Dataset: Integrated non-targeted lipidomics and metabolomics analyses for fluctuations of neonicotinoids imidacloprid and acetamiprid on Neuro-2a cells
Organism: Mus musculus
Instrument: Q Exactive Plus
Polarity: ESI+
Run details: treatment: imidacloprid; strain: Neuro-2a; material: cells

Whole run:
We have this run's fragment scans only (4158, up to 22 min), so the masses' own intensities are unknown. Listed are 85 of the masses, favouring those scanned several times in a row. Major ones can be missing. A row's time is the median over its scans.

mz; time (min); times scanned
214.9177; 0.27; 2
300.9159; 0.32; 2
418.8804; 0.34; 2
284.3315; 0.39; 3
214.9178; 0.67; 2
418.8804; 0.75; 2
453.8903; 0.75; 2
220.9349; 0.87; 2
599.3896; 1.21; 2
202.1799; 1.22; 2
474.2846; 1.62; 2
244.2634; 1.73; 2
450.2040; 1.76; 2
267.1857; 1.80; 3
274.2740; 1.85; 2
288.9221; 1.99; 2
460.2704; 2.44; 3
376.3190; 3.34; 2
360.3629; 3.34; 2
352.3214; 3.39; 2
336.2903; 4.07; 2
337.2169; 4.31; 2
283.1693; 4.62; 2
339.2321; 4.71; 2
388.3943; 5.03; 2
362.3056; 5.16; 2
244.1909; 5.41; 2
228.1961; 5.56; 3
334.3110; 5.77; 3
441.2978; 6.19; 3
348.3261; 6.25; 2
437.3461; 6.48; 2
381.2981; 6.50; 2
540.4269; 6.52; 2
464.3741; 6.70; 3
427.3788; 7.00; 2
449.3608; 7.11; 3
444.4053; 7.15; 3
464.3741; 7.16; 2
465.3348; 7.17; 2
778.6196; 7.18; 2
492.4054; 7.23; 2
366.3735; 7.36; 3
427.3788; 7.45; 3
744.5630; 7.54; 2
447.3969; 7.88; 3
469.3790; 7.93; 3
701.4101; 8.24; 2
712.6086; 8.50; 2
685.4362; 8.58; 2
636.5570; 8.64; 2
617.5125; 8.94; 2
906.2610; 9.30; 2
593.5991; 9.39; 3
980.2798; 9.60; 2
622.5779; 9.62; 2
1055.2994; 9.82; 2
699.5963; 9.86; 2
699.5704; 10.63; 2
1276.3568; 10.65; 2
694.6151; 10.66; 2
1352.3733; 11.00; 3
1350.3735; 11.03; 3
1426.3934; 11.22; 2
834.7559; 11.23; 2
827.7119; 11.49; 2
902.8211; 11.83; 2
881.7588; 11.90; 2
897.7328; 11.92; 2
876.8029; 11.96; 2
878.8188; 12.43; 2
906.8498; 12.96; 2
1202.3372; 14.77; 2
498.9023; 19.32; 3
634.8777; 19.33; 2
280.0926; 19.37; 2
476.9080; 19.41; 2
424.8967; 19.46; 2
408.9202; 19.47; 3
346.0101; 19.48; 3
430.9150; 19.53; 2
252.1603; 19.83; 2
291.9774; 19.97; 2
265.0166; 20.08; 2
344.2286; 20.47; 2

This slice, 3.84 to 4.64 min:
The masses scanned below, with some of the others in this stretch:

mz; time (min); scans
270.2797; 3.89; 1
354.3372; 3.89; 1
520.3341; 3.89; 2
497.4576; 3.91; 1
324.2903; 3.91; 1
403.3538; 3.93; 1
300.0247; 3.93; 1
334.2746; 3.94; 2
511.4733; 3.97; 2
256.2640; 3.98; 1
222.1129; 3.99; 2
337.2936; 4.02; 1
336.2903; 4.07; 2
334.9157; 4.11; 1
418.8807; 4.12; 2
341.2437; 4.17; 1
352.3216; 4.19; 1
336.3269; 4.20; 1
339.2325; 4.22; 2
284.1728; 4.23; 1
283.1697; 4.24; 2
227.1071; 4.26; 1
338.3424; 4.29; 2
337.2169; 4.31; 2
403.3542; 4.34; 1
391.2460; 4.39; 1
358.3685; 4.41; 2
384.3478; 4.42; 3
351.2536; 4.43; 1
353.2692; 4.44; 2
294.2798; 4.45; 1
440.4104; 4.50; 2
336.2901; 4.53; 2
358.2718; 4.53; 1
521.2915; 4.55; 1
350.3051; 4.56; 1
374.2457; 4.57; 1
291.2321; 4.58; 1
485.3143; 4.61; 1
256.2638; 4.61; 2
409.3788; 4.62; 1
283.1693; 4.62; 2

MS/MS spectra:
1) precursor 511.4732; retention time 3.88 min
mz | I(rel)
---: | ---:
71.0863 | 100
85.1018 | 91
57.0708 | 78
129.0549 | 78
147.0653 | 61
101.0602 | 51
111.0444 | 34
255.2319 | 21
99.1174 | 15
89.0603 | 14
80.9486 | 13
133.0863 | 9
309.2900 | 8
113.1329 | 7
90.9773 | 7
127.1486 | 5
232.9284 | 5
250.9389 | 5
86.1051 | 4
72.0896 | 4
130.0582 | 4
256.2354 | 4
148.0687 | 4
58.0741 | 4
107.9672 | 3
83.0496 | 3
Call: Composition C32H63O4+; not identified further. Likely class: Fatty Acyls.
Peak formulas, by exact mass: m/z 255.2319 C16H31O2+ | m/z 147.0653 C6H11O4+ | m/z 129.0549 C6H9O3+ | m/z 127.1486 C9H19+ | m/z 113.1329 C8H17+ | m/z 111.0444 C6H7O2+ | m/z 101.0602 C5H9O2+ | m/z 99.1174 C7H15+ | m/z 85.1018 C6H13+ | m/z 71.0863 C5H11+ | m/z 57.0708 C4H9+

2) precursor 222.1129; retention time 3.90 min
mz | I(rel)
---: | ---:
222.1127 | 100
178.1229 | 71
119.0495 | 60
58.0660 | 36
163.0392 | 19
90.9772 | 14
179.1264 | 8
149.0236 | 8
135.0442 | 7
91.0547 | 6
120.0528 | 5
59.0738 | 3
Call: Composition C12H16NO3+; not identified further.
Chance of each structure for C12H16NO3 [M]+: C[N+](C)(C)CC(=O)c1ccc(C(=O)O)cc1 (in silico) (9%) | C[N+](C)(C)C(C(=O)O)C(=O)c1ccccc1 (in silico) (7%) | something else (84%)
Peak formulas, by exact mass: m/z 222.1127 C12H16NO3+ precursor | m/z 178.1229 C11H16NO+ (loss of CO2) | m/z 163.0392 C9H7O3+ (loss of C3H9N) | m/z 149.0236 C8H5O3+ (loss of C4H11N) | m/z 135.0442 C8H7O2+ (loss of C4H9NO) | m/z 119.0495 C8H7O+ | m/z 91.0547 C7H7+ | m/z 58.0660 C3H8N+

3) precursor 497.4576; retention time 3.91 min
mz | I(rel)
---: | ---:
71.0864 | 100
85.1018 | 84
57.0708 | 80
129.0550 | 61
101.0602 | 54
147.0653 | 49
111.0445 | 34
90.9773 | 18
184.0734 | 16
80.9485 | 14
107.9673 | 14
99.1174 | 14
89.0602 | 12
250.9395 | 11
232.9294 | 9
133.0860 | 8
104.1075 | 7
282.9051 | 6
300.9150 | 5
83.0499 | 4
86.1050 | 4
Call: Best formula C31H60O4 as [M+H]+; not identified further.
Peak formulas, by exact mass: m/z 147.0653 C6H11O4+ | m/z 129.0550 C6H9O3+ | m/z 111.0445 C6H7O2+ | m/z 101.0602 C5H9O2+ | m/z 99.1174 C7H15+ | m/z 85.1018 C6H13+ | m/z 83.0499 C5H7O+ | m/z 71.0864 C5H11+ | m/z 57.0708 C4H9+

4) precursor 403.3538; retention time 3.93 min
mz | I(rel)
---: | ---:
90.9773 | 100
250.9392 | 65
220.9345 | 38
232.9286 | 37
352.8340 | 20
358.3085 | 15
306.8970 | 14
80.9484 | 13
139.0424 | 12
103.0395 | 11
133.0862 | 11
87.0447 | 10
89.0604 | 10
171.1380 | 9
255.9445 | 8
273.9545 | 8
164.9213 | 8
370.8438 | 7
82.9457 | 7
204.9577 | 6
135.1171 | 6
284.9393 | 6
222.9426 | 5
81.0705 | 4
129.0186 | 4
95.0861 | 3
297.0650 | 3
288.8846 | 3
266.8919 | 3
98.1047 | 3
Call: By mass alone: 135.1171 C10H15+, 103.0395 C4H7O3+, 89.0604 C4H9O2+, 87.0447 C4H7O2+. No formula scored well. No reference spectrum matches.

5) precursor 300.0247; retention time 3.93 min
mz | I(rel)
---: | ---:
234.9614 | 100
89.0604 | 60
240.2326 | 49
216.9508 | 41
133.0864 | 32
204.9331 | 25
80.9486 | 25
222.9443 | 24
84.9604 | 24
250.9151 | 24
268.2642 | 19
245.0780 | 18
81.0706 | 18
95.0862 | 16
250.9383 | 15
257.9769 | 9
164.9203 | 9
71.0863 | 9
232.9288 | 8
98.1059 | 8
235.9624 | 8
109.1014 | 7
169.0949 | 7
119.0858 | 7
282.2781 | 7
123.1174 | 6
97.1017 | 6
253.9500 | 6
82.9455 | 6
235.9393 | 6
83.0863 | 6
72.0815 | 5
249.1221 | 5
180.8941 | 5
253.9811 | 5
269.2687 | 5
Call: By mass alone: 97.1017 C7H13+, 95.0862 C7H11+, 89.0604 C4H9O2+, 83.0863 C6H11+, 81.0706 C6H9+, 72.0815 C4H10N+, 71.0863 C5H11+. No formula scored well. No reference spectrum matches.

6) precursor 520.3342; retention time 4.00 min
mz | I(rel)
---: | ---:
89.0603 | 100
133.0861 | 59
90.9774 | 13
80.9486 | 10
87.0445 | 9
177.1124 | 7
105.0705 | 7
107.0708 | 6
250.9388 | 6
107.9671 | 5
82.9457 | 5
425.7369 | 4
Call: [M+NH4]+ of C22H46O12: undecaethylene glycol, OCCOCCOCCOCCOCCOCCOCCOCCOCCOCCOCCO, or an isomer much like it. Likely class: Organooxygen compounds.
Chance of each structure for C22H46O12 [M+NH4]+: undecaethylene glycol, OCCOCCOCCOCCOCCOCCOCCOCCOCCOCCOCCO (41%) | something else (59%)
Peak formulas, by exact mass: m/z 177.1124 C8H17O4+ | m/z 133.0861 C6H13O3+ | m/z 107.0708 C4H11O3+ | m/z 105.0705 C8H9+ | m/z 89.0603 C4H9O2+ | m/z 87.0445 C4H7O2+

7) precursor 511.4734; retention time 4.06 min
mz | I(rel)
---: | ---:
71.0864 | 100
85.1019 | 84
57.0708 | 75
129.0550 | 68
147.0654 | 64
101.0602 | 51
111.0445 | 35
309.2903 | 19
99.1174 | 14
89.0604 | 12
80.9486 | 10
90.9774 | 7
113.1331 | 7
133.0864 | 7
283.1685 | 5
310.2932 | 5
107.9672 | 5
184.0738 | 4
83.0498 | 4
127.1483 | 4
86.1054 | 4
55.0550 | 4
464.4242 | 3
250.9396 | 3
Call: Composition C32H63O4+; not identified further.
Peak formulas, by exact mass: m/z 147.0654 C6H11O4+ | m/z 129.0550 C6H9O3+ | m/z 127.1483 C9H19+ | m/z 113.1331 C8H17+ | m/z 111.0445 C6H7O2+ | m/z 101.0602 C5H9O2+ | m/z 99.1174 C7H15+ | m/z 85.1019 C6H13+ | m/z 83.0498 C5H7O+ | m/z 71.0864 C5H11+ | m/z 57.0708 C4H9+

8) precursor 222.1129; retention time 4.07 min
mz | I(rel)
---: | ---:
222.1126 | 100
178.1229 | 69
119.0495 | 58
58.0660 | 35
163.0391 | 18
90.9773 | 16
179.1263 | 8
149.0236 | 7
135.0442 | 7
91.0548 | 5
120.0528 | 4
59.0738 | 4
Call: Composition C12H16NO3+; not identified further.
Chance of each structure for C12H16NO3 [M]+: C[N+](C)(C)CC(=O)c1ccc(C(=O)O)cc1 (in silico) (9%) | C[N+](C)(C)C(C(=O)O)C(=O)c1ccccc1 (in silico) (7%) | something else (84%)
Peak formulas, by exact mass: m/z 222.1126 C12H16NO3+ precursor | m/z 178.1229 C11H16NO+ (loss of CO2) | m/z 163.0391 C9H7O3+ (loss of C3H9N) | m/z 149.0236 C8H5O3+ (loss of C4H11N) | m/z 135.0442 C8H7O2+ (loss of C4H9NO) | m/z 119.0495 C8H7O+ | m/z 91.0548 C7H7+ | m/z 58.0660 C3H8N+

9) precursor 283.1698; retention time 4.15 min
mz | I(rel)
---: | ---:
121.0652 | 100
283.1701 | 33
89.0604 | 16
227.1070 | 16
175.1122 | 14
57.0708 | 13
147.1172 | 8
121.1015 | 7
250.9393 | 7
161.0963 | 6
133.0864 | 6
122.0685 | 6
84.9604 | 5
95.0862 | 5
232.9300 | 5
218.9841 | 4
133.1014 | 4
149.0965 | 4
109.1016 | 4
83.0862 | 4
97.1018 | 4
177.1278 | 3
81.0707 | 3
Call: Composition C19H23O2+; not identified further.
Peak formulas, by exact mass: m/z 283.1701 C19H23O2+ precursor | m/z 227.1070 C15H15O2+ (loss of C4H8) | m/z 175.1122 C12H15O+ | m/z 161.0963 C11H13O+ | m/z 147.1172 C11H15+ | m/z 121.1015 C9H13+ | m/z 121.0652 C8H9O+ | m/z 95.0862 C7H11+ | m/z 57.0708 C4H9+

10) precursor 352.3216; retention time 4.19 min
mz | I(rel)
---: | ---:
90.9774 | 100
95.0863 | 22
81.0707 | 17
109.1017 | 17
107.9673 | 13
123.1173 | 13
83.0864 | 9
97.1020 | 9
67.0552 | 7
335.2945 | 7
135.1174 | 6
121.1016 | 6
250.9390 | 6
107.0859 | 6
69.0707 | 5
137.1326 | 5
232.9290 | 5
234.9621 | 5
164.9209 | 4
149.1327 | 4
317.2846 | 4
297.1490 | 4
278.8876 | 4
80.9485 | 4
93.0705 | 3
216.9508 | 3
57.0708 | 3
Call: Composition C22H42NO2+; not identified further. Much of the strong signal is not assigned to this ion.

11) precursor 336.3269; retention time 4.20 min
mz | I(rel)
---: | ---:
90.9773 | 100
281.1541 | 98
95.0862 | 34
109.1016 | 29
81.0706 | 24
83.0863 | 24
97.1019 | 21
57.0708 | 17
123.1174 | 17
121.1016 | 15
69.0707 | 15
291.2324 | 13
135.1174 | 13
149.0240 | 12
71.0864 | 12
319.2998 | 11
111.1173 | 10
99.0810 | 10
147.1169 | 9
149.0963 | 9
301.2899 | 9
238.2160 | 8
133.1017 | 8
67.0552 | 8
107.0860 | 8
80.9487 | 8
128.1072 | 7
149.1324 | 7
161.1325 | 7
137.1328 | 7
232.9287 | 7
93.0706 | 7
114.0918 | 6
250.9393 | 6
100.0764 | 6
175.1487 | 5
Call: Best ion formula, uncertain: C22H42NO+.
Peak formulas, by exact mass: m/z 319.2998 C22H39O+ (loss of NH3) | m/z 301.2899 C22H37+ (loss of H2O + NH3) | m/z 175.1487 C13H19+ | m/z 161.1325 C12H17+ | m/z 149.1324 C11H17+ | m/z 149.0963 C10H13O+ | m/z 147.1169 C11H15+ | m/z 137.1328 C10H17+ | m/z 135.1174 C10H15+ | m/z 133.1017 C10H13+ | m/z 128.1072 C7H14NO+ | m/z 121.1016 C9H13+ | m/z 114.0918 C6H12NO+ | m/z 111.1173 C8H15+ | m/z 109.1016 C8H13+ | m/z 107.0860 C8H11+ | m/z 100.0764 C5H10NO+ | m/z 99.0810 C6H11O+ | m/z 97.1019 C7H13+ | m/z 95.0862 C7H11+ | m/z 93.0706 C7H9+ | m/z 83.0863 C6H11+ | m/z 81.0706 C6H9+ | m/z 71.0864 C5H11+ | m/z 69.0707 C5H9+ | m/z 67.0552 C5H7+ | m/z 57.0708 C4H9+

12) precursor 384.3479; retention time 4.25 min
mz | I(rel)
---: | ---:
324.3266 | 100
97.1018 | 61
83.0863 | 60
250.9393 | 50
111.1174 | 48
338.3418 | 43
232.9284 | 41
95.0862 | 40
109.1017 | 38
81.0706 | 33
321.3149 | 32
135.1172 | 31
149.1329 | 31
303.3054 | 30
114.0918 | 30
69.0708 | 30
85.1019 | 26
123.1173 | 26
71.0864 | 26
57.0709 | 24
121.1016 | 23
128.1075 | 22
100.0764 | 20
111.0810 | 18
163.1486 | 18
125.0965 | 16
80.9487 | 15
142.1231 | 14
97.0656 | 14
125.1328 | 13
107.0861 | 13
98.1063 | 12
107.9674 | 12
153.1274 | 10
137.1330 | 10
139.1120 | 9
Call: Composition C23H46NO3+; not identified further.
Peak formulas, by exact mass: m/z 338.3418 C22H44NO+ (loss of CH2O2) | m/z 324.3266 C21H42NO+ (loss of C2H4O2) | m/z 303.3054 C22H39+ | m/z 163.1486 C12H19+ | m/z 153.1274 C10H17O+ | m/z 149.1329 C11H17+ | m/z 142.1231 C8H16NO+ | m/z 139.1120 C9H15O+ | m/z 137.1330 C10H17+ | m/z 135.1172 C10H15+ | m/z 128.1075 C7H14NO+ | m/z 125.1328 C9H17+ | m/z 125.0965 C8H13O+ | m/z 121.1016 C9H13+ | m/z 114.0918 C6H12NO+ | m/z 111.1174 C8H15+ | m/z 111.0810 C7H11O+ | m/z 109.1017 C8H13+ | m/z 107.0861 C8H11+ | m/z 100.0764 C5H10NO+ | m/z 97.1018 C7H13+ | m/z 97.0656 C6H9O+ | m/z 95.0862 C7H11+ | m/z 85.1019 C6H13+ | m/z 83.0863 C6H11+ | m/z 81.0706 C6H9+ | m/z 71.0864 C5H11+ | m/z 69.0708 C5H9+ | m/z 57.0709 C4H9+

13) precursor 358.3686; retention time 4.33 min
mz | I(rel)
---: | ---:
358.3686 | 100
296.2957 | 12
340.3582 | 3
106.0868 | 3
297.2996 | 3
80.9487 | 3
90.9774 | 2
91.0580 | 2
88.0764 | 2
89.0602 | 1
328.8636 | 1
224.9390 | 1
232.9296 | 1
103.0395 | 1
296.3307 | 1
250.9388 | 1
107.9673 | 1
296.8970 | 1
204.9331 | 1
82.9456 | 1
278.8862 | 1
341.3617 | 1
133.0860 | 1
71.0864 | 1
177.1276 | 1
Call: Composition C22H48NO2+; not identified further.
Peak formulas, by exact mass: m/z 358.3686 C22H48NO2+ precursor | m/z 340.3582 C22H46NO+ (loss of H2O) | m/z 296.2957 C19H38NO+ | m/z 71.0864 C5H11+

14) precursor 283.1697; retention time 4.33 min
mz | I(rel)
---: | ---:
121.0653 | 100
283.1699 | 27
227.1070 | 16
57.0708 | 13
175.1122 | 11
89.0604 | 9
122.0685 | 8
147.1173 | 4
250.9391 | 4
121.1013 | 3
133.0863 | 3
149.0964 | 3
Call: Composition C19H23O2+; not identified further.
Peak formulas, by exact mass: m/z 283.1699 C19H23O2+ precursor | m/z 227.1070 C15H15O2+ (loss of C4H8) | m/z 175.1122 C12H15O+ | m/z 147.1173 C11H15+ | m/z 121.0653 C8H9O+ | m/z 57.0708 C4H9+

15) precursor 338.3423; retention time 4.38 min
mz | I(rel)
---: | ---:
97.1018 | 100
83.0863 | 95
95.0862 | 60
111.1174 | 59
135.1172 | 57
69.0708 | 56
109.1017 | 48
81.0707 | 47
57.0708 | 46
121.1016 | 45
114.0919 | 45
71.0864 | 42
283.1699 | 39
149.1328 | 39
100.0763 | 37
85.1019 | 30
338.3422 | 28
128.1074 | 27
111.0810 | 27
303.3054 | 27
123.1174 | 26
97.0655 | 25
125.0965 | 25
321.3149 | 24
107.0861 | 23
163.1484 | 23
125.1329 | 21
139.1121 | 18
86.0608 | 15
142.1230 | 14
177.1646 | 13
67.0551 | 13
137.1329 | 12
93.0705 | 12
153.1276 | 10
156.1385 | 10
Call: Composition C22H44NO+; not identified further. Likely class: Fatty Acyls.
Peak formulas, by exact mass: m/z 338.3422 C22H44NO+ precursor | m/z 303.3054 C22H39+ (loss of H2O + NH3) | m/z 177.1646 C13H21+ | m/z 163.1484 C12H19+ | m/z 156.1385 C9H18NO+ | m/z 153.1276 C10H17O+ | m/z 149.1328 C11H17+ | m/z 142.1230 C8H16NO+ | m/z 139.1121 C9H15O+ | m/z 137.1329 C10H17+ | m/z 135.1172 C10H15+ | m/z 128.1074 C7H14NO+ | m/z 125.1329 C9H17+ | m/z 125.0965 C8H13O+ | m/z 121.1016 C9H13+ | m/z 114.0919 C6H12NO+ | m/z 111.1174 C8H15+ | m/z 111.0810 C7H11O+ | m/z 109.1017 C8H13+ | m/z 107.0861 C8H11+ | m/z 100.0763 C5H10NO+ | m/z 97.1018 C7H13+ | m/z 97.0655 C6H9O+ | m/z 95.0862 C7H11+ | m/z 93.0705 C7H9+ | m/z 86.0608 C4H8NO+ | m/z 85.1019 C6H13+ | m/z 83.0863 C6H11+ | m/z 81.0707 C6H9+ | m/z 71.0864 C5H11+ | m/z 69.0708 C5H9+ | m/z 67.0551 C5H7+ | m/z 57.0708 C4H9+

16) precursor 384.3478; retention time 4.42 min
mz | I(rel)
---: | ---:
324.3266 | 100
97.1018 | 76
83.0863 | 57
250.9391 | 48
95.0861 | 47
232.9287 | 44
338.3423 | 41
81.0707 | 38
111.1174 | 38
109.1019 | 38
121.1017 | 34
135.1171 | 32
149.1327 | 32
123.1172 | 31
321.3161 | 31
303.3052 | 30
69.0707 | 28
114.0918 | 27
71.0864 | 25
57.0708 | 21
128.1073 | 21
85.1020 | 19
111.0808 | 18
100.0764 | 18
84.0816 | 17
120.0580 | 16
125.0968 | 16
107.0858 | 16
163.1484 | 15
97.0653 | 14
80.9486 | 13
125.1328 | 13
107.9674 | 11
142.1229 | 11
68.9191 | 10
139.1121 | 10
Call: Composition C23H46NO3+; not identified further.
Peak formulas, by exact mass: m/z 338.3423 C22H44NO+ (loss of CH2O2) | m/z 324.3266 C21H42NO+ (loss of C2H4O2) | m/z 321.3161 C22H41O+ (loss of CH5NO2) | m/z 303.3052 C22H39+ | m/z 163.1484 C12H19+ | m/z 149.1327 C11H17+ | m/z 142.1229 C8H16NO+ | m/z 139.1121 C9H15O+ | m/z 135.1171 C10H15+ | m/z 128.1073 C7H14NO+ | m/z 125.1328 C9H17+ | m/z 125.0968 C8H13O+ | m/z 121.1017 C9H13+ | m/z 120.0580 C8H8O+• | m/z 114.0918 C6H12NO+ | m/z 111.1174 C8H15+ | m/z 111.0808 C7H11O+ | m/z 109.1019 C8H13+ | m/z 107.0858 C8H11+ | m/z 100.0764 C5H10NO+ | m/z 97.1018 C7H13+ | m/z 97.0653 C6H9O+ | m/z 95.0861 C7H11+ | m/z 85.1020 C6H13+ | m/z 84.0816 C5H10N+ | m/z 83.0863 C6H11+ | m/z 81.0707 C6H9+ | m/z 71.0864 C5H11+ | m/z 69.0707 C5H9+ | m/z 57.0708 C4H9+

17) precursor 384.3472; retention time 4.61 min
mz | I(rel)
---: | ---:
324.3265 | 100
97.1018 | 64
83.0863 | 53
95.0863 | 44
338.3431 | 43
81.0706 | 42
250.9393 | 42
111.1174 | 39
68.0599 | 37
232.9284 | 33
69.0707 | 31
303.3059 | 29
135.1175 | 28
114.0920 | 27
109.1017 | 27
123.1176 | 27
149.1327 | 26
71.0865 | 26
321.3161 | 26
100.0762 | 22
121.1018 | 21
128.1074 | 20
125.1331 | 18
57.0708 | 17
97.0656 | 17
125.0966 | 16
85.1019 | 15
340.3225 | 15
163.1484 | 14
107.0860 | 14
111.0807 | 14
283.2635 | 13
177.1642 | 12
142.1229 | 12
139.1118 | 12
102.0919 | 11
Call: Composition C23H46NO3+; not identified further.
Peak formulas, by exact mass: m/z 340.3225 C21H42NO2+ (loss of C2H4O) | m/z 338.3431 C22H44NO+ (loss of CH2O2) | m/z 324.3265 C21H42NO+ (loss of C2H4O2) | m/z 321.3161 C22H41O+ (loss of CH5NO2) | m/z 303.3059 C22H39+ | m/z 283.2635 C18H35O2+ | m/z 177.1642 C13H21+ | m/z 163.1484 C12H19+ | m/z 149.1327 C11H17+ | m/z 142.1229 C8H16NO+ | m/z 139.1118 C9H15O+ | m/z 135.1175 C10H15+ | m/z 128.1074 C7H14NO+ | m/z 125.1331 C9H17+ | m/z 125.0966 C8H13O+ | m/z 121.1018 C9H13+ | m/z 114.0920 C6H12NO+ | m/z 111.1174 C8H15+ | m/z 111.0807 C7H11O+ | m/z 109.1017 C8H13+ | m/z 107.0860 C8H11+ | m/z 102.0919 C5H12NO+ | m/z 100.0762 C5H10NO+ | m/z 97.1018 C7H13+ | m/z 97.0656 C6H9O+ | m/z 95.0863 C7H11+ | m/z 85.1019 C6H13+ | m/z 83.0863 C6H11+ | m/z 81.0706 C6H9+ | m/z 71.0865 C5H11+ | m/z 69.0707 C5H9+ | m/z 57.0708 C4H9+

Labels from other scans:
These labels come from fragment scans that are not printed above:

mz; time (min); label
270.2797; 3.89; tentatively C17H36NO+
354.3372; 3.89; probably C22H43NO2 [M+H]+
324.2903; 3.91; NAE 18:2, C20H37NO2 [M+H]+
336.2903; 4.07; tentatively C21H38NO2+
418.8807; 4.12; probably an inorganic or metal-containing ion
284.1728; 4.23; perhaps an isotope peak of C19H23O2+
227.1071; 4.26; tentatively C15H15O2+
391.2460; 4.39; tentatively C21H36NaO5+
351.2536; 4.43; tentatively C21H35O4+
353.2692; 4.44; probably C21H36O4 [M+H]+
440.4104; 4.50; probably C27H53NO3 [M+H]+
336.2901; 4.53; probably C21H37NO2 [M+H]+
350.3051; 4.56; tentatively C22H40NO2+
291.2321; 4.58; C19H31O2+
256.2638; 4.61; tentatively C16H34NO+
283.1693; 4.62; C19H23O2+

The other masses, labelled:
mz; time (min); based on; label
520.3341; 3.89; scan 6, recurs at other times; undecaethylene glycol or an isomer, C22H46O12 [M+NH4]+, usually a lab contaminant (perhaps background, or a peak's tail)
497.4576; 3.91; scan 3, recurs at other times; probably C31H60O4 [M+H]+ (perhaps background, or a peak's tail)
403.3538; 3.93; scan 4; unlabelled
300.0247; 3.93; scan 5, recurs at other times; unlabelled (perhaps background, or a peak's tail)
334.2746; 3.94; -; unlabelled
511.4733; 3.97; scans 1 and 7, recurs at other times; C32H63O4+ (perhaps background, or a peak's tail)
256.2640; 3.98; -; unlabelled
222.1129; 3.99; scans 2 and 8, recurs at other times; C12H16NO3+ (perhaps background, or a peak's tail)
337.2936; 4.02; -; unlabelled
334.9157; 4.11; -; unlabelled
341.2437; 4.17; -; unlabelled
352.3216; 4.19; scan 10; probably C22H42NO2+ (the spectrum may be mixed)
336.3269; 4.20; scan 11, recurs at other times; tentatively C22H42NO+ (perhaps background, or a peak's tail)
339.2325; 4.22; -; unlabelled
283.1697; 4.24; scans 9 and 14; C19H23O2+
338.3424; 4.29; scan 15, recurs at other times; C22H44NO+ (perhaps background, or a peak's tail)
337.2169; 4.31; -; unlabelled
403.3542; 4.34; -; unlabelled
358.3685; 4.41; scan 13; C22H48NO2+
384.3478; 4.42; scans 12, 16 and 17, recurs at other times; C23H46NO3+ (perhaps background, or a peak's tail)
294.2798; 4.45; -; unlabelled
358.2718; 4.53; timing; probably [M+Na]+ of the molecule that gives 336.2901 (C21H37NO2)
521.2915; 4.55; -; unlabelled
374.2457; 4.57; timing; probably [M+K]+ of the molecule that gives 336.2901 (C21H37NO2)
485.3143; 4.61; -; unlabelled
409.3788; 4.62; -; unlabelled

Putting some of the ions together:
- At 4.53 min, 3 masses probably come from one molecule, C21H37NO2: 336.2901 [M+H]+, 358.2718 [M+Na]+ and 374.2457 [M+K]+.